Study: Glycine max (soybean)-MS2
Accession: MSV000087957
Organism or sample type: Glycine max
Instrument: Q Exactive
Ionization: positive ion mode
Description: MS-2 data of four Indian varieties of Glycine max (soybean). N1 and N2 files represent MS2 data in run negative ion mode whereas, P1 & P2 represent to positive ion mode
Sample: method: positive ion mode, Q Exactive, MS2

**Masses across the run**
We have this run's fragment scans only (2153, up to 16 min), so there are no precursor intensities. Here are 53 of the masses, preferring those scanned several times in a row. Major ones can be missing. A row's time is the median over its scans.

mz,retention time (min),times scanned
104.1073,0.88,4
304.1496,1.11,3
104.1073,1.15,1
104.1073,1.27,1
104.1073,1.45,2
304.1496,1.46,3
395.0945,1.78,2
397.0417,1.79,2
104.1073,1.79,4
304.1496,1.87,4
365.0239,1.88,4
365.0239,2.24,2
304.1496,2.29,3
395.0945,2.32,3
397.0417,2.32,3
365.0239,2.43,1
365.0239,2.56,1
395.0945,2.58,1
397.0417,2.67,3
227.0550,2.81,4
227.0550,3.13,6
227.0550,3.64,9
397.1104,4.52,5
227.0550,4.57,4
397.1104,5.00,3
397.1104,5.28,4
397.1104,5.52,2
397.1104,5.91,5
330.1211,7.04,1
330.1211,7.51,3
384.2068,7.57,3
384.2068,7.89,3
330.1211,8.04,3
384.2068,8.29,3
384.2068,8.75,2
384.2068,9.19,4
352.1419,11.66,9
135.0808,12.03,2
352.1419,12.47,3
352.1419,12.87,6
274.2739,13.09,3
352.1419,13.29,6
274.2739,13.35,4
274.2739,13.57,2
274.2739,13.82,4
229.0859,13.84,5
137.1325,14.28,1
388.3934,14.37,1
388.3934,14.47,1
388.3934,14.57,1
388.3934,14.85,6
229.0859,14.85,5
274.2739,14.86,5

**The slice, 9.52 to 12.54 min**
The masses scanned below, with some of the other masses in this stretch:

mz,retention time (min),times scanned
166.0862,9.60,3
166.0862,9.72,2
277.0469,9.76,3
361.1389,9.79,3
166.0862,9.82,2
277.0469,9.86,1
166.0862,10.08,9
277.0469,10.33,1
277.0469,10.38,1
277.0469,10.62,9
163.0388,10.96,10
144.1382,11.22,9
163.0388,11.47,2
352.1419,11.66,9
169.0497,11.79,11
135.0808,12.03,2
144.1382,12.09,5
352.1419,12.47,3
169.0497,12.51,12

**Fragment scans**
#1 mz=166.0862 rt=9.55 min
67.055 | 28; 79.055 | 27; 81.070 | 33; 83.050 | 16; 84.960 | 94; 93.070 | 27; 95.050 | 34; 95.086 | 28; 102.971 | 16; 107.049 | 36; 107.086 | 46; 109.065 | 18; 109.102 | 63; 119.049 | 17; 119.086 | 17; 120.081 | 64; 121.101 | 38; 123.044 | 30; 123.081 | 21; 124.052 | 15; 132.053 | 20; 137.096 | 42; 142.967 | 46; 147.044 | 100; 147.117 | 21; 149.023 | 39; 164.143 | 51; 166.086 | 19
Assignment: Composition C9H12NO2+; not identified further.

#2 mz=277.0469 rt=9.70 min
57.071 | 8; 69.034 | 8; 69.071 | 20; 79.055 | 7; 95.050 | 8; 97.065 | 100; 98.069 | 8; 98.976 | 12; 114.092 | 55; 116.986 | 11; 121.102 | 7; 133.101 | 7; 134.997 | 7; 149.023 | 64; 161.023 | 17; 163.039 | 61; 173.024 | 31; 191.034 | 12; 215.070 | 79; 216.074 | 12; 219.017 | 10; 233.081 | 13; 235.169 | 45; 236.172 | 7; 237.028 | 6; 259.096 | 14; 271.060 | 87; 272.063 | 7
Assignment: Best ion formula, uncertain: C12H14KO5+.

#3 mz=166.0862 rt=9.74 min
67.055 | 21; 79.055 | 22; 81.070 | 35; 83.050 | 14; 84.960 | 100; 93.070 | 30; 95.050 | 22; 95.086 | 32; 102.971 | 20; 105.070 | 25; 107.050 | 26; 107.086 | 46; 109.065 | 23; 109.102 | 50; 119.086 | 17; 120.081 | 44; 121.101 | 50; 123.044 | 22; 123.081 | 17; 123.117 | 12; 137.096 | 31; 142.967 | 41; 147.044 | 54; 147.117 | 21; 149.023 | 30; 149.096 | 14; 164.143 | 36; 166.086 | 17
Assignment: Best ion formula, uncertain: C9H12NO2+.

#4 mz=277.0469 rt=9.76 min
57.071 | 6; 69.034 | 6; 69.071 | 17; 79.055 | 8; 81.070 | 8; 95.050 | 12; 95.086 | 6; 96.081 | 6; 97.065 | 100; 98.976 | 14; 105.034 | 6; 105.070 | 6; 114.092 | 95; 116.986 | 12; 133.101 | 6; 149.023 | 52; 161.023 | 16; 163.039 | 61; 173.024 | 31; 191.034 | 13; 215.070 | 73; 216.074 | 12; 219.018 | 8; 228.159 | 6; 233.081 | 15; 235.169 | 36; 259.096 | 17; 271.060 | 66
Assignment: Best ion formula, uncertain: C12H14KO5+. Some main peaks are unassigned, so the spectrum may be mixed.

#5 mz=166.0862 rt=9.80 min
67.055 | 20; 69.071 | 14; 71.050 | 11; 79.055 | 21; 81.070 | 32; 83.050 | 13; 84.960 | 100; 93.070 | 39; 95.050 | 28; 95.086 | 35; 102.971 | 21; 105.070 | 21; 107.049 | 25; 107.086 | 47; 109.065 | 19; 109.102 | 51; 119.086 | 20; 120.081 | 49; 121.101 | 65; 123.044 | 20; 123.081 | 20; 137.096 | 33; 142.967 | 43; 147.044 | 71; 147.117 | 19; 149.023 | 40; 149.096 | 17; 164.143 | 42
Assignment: Best ion formula, uncertain: C9H12NO2+.

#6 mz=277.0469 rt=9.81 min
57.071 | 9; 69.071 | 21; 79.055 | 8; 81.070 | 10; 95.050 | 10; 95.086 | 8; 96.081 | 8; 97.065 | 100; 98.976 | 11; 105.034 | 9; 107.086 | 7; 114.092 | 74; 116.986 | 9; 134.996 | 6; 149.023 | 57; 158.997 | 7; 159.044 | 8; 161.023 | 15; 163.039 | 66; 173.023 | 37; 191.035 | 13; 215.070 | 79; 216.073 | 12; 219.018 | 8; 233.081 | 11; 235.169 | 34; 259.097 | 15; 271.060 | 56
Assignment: Best ion formula, uncertain: C12H14KO5+. (p = 0.64).
Peak assignments:
  57.071 C4H9+
  69.071 C5H9+
  79.055 C6H7+
  81.070 C6H9+
  95.050 C6H7O+
  95.086 C7H11+
  97.065 C6H9O+
  105.034 C7H5O+
  107.086 C8H11+
  149.023 C8H5O3+
  159.044 C10H7O2+
  161.023 C9H5O3+
  163.039 C9H7O3+
  191.035 C10H7O4+

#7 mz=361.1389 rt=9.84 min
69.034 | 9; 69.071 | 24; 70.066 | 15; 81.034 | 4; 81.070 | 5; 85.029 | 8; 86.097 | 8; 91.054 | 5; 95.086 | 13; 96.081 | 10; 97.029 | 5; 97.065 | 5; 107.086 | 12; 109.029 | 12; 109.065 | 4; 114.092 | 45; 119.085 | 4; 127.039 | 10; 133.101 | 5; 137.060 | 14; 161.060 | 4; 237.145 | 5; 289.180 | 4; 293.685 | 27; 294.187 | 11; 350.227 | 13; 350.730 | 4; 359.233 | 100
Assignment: Best ion formula, uncertain: C18H21N2O6+. This spectrum alone may not be enough to confirm it.

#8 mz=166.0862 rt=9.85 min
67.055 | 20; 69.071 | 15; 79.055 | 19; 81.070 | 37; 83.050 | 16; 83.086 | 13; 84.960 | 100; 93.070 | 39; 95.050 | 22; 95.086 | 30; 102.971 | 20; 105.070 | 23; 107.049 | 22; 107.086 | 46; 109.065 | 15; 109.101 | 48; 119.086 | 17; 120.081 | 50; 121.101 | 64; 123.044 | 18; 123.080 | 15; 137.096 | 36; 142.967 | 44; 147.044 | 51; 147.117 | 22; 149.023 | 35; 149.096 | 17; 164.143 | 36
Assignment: Best ion formula, uncertain: C9H12NO2+.

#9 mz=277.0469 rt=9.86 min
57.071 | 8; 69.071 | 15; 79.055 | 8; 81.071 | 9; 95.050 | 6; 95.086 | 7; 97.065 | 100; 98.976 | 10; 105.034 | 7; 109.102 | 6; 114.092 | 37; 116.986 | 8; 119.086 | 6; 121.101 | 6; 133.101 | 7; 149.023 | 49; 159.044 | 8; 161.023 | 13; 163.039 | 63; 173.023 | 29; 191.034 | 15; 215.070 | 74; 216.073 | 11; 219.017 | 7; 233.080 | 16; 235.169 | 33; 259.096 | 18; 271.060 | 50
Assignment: Best ion formula, uncertain: C12H14KO5+. (p = 0.64).
Peak assignments:
  57.071 C4H9+
  69.071 C5H9+
  79.055 C6H7+
  81.071 C6H9+
  95.050 C6H7O+
  95.086 C7H11+
  97.065 C6H9O+
  105.034 C7H5O+
  109.102 C8H13+
  119.086 C9H11+
  121.101 C9H13+
  133.101 C10H13+
  149.023 C8H5O3+
  159.044 C10H7O2+
  161.023 C9H5O3+
  163.039 C9H7O3+
  191.034 C10H7O4+

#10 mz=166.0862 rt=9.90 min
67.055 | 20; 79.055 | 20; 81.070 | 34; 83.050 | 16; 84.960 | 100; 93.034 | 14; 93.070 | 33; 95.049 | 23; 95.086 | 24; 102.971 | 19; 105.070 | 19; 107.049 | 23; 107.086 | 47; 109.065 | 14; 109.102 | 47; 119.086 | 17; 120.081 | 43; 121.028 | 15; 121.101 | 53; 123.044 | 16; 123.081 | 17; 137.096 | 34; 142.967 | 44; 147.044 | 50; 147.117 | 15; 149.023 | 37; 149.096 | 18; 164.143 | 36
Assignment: Best ion formula, uncertain: C9H12NO2+.

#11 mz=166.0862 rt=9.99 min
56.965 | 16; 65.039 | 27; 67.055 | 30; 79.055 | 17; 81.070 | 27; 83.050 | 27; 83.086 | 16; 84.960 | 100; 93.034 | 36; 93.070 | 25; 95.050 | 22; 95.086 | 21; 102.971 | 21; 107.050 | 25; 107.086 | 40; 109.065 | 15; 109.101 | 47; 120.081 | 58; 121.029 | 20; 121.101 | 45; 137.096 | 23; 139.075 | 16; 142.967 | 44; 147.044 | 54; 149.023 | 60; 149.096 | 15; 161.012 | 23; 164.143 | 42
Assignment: Best ion formula, uncertain: C9H12NO2+.

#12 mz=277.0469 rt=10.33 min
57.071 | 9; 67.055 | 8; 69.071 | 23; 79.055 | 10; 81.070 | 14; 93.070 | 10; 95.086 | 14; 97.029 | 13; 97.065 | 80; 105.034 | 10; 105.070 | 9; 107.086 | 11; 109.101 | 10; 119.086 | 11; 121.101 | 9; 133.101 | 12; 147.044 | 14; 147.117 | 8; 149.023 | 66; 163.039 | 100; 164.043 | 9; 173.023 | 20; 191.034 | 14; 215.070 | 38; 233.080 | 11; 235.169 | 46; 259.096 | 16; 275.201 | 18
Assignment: C12H14KO5+; most likely C12H14O5 as [M+K]+. No structure assigned. (p = 0.90).
Peak assignments:
  57.071 C4H9+
  67.055 C5H7+
  69.071 C5H9+
  79.055 C6H7+
  81.070 C6H9+
  93.070 C7H9+
  95.086 C7H11+
  97.029 C5H5O2+
  97.065 C6H9O+
  105.034 C7H5O+
  105.070 C8H9+
  107.086 C8H11+
  109.101 C8H13+
  119.086 C9H11+
  121.101 C9H13+
  133.101 C10H13+
  147.044 C9H7O2+
  149.023 C8H5O3+
  163.039 C9H7O3+
  191.034 C10H7O4+

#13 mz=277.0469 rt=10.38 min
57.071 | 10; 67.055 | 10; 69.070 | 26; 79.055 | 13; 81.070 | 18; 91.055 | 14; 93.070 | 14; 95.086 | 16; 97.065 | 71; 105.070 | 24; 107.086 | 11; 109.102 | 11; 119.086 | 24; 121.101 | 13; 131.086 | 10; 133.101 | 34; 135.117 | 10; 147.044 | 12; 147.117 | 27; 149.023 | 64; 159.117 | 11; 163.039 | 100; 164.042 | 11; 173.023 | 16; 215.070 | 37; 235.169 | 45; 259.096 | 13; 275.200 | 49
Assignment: C12H14KO5+; most likely C12H14O5 as [M+K]+. No structure assigned. (p = 0.91).
Peak assignments:
  57.071 C4H9+
  67.055 C5H7+
  69.070 C5H9+
  79.055 C6H7+
  81.070 C6H9+
  91.055 C7H7+
  93.070 C7H9+
  95.086 C7H11+
  97.065 C6H9O+
  105.070 C8H9+
  107.086 C8H11+
  109.102 C8H13+
  119.086 C9H11+
  121.101 C9H13+
  131.086 C10H11+
  133.101 C10H13+
  147.044 C9H7O2+
  149.023 C8H5O3+
  163.039 C9H7O3+

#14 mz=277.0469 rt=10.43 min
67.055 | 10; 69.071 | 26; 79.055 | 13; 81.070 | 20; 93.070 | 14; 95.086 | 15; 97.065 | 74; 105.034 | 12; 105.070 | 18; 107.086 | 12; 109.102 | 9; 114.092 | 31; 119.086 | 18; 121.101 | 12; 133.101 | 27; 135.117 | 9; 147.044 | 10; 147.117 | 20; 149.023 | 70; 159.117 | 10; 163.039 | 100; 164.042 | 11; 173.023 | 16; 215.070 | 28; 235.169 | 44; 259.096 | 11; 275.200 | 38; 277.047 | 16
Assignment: C12H14KO5+; most likely C12H14O5 as [M+K]+. No structure assigned. (p = 0.91).
Peak assignments:
  67.055 C5H7+
  69.071 C5H9+
  79.055 C6H7+
  81.070 C6H9+
  93.070 C7H9+
  95.086 C7H11+
  97.065 C6H9O+
  105.034 C7H5O+
  105.070 C8H9+
  107.086 C8H11+
  109.102 C8H13+
  119.086 C9H11+
  121.101 C9H13+
  133.101 C10H13+
  147.044 C9H7O2+
  149.023 C8H5O3+
  163.039 C9H7O3+
  277.047 precursor

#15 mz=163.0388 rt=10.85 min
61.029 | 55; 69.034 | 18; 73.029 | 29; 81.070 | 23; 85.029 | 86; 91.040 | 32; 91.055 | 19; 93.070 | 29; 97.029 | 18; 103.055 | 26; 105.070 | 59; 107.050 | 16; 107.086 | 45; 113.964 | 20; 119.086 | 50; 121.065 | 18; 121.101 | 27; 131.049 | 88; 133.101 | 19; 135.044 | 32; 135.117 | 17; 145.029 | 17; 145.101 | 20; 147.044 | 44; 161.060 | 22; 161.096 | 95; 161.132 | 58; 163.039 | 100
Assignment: Best ion formula, uncertain: C9H7O3+. This spectrum alone may not be enough to confirm it.

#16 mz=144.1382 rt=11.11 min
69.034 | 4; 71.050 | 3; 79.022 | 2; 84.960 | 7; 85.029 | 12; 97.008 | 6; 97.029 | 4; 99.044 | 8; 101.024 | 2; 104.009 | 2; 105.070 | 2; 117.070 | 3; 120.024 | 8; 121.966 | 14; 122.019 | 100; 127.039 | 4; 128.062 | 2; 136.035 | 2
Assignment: Best ion formula, uncertain: C8H18NO+. Some main peaks are unassigned, so the spectrum may be mixed.

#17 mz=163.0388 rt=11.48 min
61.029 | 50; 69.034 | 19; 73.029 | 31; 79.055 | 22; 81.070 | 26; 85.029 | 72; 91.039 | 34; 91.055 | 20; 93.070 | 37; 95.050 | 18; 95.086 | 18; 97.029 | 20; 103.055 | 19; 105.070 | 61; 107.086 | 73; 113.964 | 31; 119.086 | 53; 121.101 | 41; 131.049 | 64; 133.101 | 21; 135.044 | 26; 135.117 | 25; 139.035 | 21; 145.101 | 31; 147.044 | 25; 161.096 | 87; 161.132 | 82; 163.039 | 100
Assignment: Best ion formula, uncertain: C9H7O3+. This spectrum alone may not be enough to confirm it.

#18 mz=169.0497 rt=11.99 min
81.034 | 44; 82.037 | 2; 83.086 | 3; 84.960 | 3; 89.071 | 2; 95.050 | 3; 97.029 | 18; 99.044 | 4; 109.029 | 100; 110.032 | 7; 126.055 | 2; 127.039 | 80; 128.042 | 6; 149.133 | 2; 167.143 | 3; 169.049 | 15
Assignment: Composition C8H9O4+; not identified further. (p = 0.99).
Peak assignments:
  81.034 C5H5O+ (C3H4O3 lost)
  97.029 C5H5O2+ (C3H4O2 lost)
  109.029 C6H5O2+ (C2H4O2 lost)
  127.039 C6H7O3+ (C2H2O lost)
  169.049 precursor

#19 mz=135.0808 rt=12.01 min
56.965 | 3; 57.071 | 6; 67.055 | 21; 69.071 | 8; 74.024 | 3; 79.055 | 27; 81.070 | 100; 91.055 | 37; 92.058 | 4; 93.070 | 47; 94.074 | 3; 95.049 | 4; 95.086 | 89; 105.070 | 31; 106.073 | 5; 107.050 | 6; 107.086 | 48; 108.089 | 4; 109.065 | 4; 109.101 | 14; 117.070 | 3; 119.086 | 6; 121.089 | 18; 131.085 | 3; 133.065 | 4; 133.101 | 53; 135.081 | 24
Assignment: C9H11O+; most likely C9H10O as [M+H]+. No structure assigned. (p = 0.93).
Peak assignments:
  67.055 C5H7+ (C4H4O lost)
  69.071 C5H9+ (C4H2O lost)
  79.055 C6H7+ (C3H4O lost)
  81.070 C6H9+ (C3H2O lost)
  91.055 C7H7+ (C2H4O lost)
  93.070 C7H9+ (C2H2O lost)
  105.070 C8H9+ (CH2O lost)
  107.050 C7H7O+ (C2H4 lost)
  107.086 C8H11+ (CO lost)
  135.081 precursor

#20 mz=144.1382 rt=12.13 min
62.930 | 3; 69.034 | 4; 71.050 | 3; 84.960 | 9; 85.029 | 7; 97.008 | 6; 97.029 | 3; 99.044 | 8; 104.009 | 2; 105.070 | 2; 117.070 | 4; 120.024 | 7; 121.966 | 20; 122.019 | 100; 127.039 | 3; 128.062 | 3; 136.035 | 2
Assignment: Best ion formula, uncertain: C8H18NO+. Some main peaks are unassigned, so the spectrum may be mixed.

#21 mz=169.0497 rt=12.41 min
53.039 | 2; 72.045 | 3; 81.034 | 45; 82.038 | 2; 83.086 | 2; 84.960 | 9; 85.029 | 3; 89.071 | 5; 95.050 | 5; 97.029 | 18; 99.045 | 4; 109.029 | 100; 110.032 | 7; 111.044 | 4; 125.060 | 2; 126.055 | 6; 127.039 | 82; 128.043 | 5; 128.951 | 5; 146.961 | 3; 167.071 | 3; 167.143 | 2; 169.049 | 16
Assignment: Composition C8H9O4+; not identified further. (p = 0.99).
Peak assignments:
  81.034 C5H5O+ (C3H4O3 lost)
  95.050 C6H7O+ (C2H2O3 lost)
  97.029 C5H5O2+ (C3H4O2 lost)
  109.029 C6H5O2+ (C2H4O2 lost)
  111.044 C6H7O2+ (C2H2O2 lost)
  127.039 C6H7O3+ (C2H2O lost)
  169.049 precursor

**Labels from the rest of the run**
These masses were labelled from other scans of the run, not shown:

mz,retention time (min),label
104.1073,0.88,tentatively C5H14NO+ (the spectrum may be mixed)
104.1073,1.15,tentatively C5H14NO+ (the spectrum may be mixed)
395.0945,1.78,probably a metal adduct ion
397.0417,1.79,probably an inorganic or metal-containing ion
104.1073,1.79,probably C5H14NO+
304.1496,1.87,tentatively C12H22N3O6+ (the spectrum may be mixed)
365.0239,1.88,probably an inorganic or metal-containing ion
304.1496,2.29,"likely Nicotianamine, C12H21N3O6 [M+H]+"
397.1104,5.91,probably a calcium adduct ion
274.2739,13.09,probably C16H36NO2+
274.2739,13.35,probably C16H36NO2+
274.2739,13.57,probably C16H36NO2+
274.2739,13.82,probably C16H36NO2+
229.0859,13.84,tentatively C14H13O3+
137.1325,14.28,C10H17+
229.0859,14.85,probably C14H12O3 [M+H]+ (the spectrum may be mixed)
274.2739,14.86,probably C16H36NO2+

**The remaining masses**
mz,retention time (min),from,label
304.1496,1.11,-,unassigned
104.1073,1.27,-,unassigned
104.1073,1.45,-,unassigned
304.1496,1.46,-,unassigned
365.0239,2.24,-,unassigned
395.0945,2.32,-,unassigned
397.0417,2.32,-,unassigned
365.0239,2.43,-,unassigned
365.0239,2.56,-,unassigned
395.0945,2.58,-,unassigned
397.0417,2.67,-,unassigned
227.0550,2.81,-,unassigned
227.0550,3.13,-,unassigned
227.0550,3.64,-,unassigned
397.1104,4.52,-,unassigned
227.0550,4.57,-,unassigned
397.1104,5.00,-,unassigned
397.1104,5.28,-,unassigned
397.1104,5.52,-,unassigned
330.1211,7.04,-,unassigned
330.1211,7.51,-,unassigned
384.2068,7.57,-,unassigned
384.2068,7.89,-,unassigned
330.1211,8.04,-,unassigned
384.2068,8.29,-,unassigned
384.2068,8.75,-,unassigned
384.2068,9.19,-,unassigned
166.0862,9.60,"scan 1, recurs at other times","probably C9H12NO2+ (perhaps background, or a peak's tail)"
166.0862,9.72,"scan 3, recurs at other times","tentatively C9H12NO2+ (perhaps background, or a peak's tail)"
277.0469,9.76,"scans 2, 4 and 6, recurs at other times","tentatively C12H14KO5+ (perhaps background, or a peak's tail)"
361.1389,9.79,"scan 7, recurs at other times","tentatively C18H21N2O6+ (perhaps background, or a peak's tail)"
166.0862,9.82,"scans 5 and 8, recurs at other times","tentatively C9H12NO2+ (perhaps background, or a peak's tail)"
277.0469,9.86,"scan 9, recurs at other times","tentatively C12H14KO5+ (perhaps background, or a peak's tail)"
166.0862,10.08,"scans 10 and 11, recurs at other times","tentatively C9H12NO2+ (perhaps background, or a peak's tail)"
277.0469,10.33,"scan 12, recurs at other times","probably C12H14O5 [M+K]+ (perhaps background, or a peak's tail)"
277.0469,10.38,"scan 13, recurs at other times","probably C12H14O5 [M+K]+ (perhaps background, or a peak's tail)"
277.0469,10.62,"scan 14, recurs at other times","probably C12H14O5 [M+K]+ (perhaps background, or a peak's tail)"
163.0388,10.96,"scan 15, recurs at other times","tentatively C9H7O3+ (perhaps background, or a peak's tail)"
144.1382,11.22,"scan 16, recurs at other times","tentatively C8H18NO+ (the spectrum may be mixed) (perhaps background, or a peak's tail)"
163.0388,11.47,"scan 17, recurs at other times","tentatively C9H7O3+ (perhaps background, or a peak's tail)"
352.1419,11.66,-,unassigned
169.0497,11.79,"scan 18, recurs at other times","C8H9O4+ (perhaps background, or a peak's tail)"
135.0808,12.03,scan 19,probably C9H10O [M+H]+
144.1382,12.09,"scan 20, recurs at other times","tentatively C8H18NO+ (the spectrum may be mixed) (perhaps background, or a peak's tail)"
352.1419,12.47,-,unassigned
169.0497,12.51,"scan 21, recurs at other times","C8H9O4+ (perhaps background, or a peak's tail)"
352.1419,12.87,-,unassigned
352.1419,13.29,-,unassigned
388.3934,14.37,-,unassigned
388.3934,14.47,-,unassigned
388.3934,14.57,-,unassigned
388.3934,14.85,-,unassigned